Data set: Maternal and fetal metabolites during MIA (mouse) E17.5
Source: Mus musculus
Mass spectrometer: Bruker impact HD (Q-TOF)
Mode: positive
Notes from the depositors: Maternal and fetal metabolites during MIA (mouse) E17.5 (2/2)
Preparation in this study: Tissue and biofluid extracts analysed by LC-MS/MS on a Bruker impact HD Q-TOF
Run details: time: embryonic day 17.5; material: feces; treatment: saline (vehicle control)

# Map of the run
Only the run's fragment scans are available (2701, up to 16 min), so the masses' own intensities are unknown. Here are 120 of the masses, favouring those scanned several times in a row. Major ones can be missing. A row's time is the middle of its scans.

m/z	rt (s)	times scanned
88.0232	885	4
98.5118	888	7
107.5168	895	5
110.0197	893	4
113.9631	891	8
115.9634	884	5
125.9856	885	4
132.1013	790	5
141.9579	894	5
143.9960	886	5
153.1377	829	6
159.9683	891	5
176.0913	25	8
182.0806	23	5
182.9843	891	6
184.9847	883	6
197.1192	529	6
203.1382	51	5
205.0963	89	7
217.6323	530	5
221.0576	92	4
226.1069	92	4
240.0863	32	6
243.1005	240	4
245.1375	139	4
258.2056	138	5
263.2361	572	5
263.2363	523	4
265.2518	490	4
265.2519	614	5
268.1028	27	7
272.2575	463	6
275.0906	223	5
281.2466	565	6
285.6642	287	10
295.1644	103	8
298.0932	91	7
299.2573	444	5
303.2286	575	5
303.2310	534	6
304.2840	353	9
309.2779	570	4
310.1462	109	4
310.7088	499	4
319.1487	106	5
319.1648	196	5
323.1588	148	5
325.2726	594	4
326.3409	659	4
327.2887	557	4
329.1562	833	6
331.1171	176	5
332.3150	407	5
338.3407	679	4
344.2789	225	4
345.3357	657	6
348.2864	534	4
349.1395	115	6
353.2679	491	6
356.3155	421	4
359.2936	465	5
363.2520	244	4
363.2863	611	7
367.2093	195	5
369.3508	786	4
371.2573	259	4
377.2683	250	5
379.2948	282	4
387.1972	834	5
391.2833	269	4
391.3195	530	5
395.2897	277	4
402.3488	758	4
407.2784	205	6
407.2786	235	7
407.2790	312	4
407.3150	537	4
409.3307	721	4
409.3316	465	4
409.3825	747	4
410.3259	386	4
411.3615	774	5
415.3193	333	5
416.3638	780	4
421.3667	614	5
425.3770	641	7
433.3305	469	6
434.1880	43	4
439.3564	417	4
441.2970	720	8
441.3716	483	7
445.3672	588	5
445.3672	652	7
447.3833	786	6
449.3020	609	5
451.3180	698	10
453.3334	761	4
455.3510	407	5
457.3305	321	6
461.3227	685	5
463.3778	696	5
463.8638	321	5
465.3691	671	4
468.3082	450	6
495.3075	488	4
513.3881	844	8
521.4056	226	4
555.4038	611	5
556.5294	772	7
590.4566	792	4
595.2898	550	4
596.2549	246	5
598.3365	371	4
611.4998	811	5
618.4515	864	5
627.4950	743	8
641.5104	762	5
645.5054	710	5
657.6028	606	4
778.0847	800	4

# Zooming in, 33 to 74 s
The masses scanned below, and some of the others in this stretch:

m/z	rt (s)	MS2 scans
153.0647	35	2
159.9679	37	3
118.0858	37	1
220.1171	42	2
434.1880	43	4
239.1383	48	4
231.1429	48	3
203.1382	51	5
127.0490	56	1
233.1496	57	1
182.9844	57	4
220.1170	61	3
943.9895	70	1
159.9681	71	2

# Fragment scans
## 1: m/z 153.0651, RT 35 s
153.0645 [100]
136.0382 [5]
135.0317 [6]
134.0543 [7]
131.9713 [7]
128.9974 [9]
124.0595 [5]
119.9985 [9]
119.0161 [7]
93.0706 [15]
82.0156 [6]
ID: Best ion formula, uncertain: C7H9N2O2+.

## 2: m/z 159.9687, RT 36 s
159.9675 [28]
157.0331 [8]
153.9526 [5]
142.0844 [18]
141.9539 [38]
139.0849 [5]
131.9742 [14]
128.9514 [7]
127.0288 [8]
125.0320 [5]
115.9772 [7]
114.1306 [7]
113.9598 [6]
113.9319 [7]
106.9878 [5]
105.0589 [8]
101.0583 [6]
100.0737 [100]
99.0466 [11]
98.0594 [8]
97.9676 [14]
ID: Best ion formula, uncertain: C4H2NO4S+. A better scan would help confirm this. Some main peaks are unassigned, so the spectrum may be mixed.

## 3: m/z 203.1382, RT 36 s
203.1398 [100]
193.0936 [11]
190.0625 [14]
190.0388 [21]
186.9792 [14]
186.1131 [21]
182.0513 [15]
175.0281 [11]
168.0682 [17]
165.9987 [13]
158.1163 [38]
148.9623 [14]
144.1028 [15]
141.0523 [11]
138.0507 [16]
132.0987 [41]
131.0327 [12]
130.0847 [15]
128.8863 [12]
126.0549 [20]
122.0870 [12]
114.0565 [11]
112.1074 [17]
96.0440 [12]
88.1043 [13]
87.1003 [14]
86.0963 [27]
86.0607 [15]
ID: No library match. Formula: undetermined. Neutral losses: CH3NO to 158.1163. By mass alone: 86.0963 C5H12N+, 86.0607 C4H8NO+.

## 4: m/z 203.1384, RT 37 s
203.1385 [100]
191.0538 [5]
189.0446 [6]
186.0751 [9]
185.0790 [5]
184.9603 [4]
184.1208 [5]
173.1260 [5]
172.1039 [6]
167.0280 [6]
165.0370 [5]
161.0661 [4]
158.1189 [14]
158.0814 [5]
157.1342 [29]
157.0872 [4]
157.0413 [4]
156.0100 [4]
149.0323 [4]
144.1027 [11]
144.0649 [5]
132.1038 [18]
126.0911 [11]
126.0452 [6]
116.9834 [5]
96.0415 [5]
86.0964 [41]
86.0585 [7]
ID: Likely formula C9H18N2O3 ([M+H]+, ion C9H19N2O3+).

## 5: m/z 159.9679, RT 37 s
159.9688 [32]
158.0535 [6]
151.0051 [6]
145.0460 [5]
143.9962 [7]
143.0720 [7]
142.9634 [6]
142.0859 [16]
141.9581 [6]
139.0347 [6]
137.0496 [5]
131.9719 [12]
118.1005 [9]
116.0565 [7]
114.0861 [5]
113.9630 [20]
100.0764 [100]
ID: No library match. Formula: undetermined. Neutral losses: CO to 131.9719, CH2O2 to 113.9630.

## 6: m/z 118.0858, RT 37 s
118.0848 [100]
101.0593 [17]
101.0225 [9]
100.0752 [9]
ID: Ion formula C5H12NO2+; adduct and structure open. (p = 0.92).
Peak assignments: m/z 100.0752 C5H10NO+ (H2O lost); m/z 101.0593 C5H9O2+ (NH3 lost); m/z 118.0848 C5H12NO2+ (precursor)

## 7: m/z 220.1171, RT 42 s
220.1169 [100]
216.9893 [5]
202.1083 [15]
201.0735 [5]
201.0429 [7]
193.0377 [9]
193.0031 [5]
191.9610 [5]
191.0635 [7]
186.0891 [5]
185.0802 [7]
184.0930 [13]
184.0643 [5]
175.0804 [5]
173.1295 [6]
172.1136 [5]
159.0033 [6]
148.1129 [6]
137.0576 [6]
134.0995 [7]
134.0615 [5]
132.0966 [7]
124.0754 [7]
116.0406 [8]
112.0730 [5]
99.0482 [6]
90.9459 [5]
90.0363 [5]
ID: Best ion formula, uncertain: C9H18NO5+.

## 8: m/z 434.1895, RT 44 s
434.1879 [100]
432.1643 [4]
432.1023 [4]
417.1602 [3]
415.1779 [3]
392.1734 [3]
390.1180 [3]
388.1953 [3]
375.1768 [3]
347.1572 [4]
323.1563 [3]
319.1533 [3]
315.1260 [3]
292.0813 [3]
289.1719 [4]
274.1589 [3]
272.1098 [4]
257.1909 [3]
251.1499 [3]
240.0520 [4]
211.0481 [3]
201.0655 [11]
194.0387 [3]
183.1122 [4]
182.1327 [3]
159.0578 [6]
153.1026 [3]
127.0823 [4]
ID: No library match. Formula: undetermined. Neutral losses: NH3 to 417.1602. By mass alone: 153.1026 C8H13N2O+.

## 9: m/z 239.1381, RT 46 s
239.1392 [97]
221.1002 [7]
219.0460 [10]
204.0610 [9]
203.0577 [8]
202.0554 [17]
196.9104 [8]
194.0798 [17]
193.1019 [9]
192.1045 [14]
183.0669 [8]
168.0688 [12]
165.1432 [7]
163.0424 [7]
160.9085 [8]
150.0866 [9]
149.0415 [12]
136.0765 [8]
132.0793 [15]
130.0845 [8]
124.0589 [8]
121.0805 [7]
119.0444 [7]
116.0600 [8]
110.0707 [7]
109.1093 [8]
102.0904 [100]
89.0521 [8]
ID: Best ion formula, uncertain: C12H19N2O3+. (p = 0.63).
Peak assignments: m/z 102.0904 C5H12NO+ (C7H7NO2 lost); m/z 119.0444 C3H7N2O3+ (C9H12 lost); m/z 130.0845 C6H12NO2+ (C6H7NO lost); m/z 132.0793 C9H10N+ (C3H9NO3 lost); m/z 194.0798 C10H12NO3+ (C2H7N lost); m/z 239.1392 C12H19N2O3+ (precursor)

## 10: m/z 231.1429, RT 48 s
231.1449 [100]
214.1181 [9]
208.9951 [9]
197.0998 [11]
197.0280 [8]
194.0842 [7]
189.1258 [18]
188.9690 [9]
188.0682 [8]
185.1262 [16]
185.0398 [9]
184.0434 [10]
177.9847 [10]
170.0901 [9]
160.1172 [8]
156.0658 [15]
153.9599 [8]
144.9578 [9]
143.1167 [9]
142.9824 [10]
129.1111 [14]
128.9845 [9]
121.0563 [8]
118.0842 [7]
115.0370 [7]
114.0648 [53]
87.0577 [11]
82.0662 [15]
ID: Best ion formula, uncertain: C9H19N4O3+. This spectrum alone may not be enough to confirm it.

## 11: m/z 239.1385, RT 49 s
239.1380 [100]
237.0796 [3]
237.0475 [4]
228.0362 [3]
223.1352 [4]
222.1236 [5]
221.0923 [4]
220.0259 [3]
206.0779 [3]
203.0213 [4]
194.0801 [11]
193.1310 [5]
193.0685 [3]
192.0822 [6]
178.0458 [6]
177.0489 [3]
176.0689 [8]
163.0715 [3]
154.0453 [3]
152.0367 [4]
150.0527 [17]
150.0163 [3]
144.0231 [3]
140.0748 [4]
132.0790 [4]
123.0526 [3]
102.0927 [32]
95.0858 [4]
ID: Likely formula C12H18N2O3 ([M+H]+, ion C12H19N2O3+).

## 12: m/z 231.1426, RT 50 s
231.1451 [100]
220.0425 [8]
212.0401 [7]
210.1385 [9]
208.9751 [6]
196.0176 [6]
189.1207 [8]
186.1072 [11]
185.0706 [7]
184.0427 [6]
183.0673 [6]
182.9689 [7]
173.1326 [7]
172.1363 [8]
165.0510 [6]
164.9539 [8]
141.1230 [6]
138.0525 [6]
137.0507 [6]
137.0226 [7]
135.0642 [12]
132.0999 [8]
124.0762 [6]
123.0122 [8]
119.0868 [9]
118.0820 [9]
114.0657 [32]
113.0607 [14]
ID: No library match. Formula: undetermined.

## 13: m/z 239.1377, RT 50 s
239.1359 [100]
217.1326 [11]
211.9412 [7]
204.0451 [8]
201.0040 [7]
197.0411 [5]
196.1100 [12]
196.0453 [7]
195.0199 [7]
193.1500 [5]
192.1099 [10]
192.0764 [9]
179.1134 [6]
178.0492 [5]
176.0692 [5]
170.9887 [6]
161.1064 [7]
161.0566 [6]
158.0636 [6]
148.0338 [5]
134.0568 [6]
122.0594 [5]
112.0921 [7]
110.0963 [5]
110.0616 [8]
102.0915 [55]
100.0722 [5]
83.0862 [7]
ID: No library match. Formula: undetermined. By mass alone: 161.1064 C10H13N2+, 110.0963 C7H12N+, 102.0915 C5H12NO+, 83.0862 C6H11+.

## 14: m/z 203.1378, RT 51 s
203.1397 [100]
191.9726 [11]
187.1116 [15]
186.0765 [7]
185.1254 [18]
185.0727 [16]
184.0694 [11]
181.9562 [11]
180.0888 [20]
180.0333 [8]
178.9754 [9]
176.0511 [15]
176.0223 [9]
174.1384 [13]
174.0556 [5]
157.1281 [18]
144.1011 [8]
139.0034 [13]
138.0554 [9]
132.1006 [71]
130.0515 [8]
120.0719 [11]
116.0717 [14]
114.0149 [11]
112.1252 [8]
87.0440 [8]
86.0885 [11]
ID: Likely formula C9H18N2O3 ([M+H]+, ion C9H19N2O3+).

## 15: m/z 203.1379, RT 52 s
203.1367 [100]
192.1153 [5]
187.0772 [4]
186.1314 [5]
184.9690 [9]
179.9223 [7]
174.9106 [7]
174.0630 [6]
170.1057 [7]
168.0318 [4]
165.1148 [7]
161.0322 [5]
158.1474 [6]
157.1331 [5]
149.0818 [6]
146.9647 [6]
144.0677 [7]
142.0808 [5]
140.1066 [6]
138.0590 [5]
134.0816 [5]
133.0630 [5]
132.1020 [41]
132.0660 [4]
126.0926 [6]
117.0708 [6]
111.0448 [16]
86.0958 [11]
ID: Best ion formula, uncertain: C9H19N2O3+.

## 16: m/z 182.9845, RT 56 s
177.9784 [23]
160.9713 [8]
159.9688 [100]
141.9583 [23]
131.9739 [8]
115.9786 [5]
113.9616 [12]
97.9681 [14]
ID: Reads as inorganic or metal-containing ion. (p = 0.80)

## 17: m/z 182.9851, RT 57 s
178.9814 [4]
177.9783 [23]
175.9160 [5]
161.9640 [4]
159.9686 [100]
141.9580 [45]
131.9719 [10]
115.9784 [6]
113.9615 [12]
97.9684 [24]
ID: Reads as inorganic or metal-containing ion. (p = 0.80)

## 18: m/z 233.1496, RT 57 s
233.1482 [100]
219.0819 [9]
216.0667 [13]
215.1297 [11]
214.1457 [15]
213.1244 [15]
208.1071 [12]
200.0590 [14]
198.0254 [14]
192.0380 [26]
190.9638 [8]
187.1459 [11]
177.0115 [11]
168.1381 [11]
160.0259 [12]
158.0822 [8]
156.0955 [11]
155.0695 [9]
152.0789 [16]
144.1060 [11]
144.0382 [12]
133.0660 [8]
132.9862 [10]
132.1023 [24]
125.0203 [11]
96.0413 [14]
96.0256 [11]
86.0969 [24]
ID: Ion formula C10H21N2O4+; adduct and structure open. A better scan would help confirm this.

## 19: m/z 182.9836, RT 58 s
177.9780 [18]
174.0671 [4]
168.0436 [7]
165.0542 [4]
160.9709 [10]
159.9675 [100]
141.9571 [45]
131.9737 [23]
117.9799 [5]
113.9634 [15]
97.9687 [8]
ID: Reads as inorganic or metal-containing ion. (p = 0.80)

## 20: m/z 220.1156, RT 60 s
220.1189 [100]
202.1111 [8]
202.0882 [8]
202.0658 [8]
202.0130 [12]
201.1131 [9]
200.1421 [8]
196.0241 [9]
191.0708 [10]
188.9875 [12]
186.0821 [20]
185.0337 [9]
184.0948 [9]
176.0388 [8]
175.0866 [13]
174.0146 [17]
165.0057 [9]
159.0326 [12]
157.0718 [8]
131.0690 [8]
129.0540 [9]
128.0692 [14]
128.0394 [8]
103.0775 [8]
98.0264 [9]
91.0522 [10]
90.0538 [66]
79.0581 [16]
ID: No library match. Formula: undetermined. Neutral losses: 2 H2O to 184.0948. By mass alone: 90.0538 C3H8NO2+.

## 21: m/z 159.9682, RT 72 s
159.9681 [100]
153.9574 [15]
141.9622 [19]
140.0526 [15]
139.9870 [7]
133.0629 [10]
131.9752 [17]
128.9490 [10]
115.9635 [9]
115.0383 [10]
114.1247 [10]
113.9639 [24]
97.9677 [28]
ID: Reads as inorganic or metal-containing ion. A better scan would help confirm this. (p = 0.70)

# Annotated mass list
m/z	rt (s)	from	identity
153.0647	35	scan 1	tentatively C7H9N2O2+
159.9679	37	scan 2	tentatively C4H2NO4S+ (the spectrum may be mixed)
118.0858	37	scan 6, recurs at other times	C5H12NO2+ (perhaps background, or a peak's tail)
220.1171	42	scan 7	tentatively C9H18NO5+
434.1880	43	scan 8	unlabelled
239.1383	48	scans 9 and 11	probably C12H18N2O3 [M+H]+
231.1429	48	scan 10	tentatively C9H19N4O3+
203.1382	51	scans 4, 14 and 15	probably C9H18N2O3 [M+H]+
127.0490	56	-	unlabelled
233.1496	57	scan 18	probably C10H21N2O4+
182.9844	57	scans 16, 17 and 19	probably an inorganic or metal-containing ion
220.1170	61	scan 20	unlabelled
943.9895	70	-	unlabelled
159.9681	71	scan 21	probably an inorganic or metal-containing ion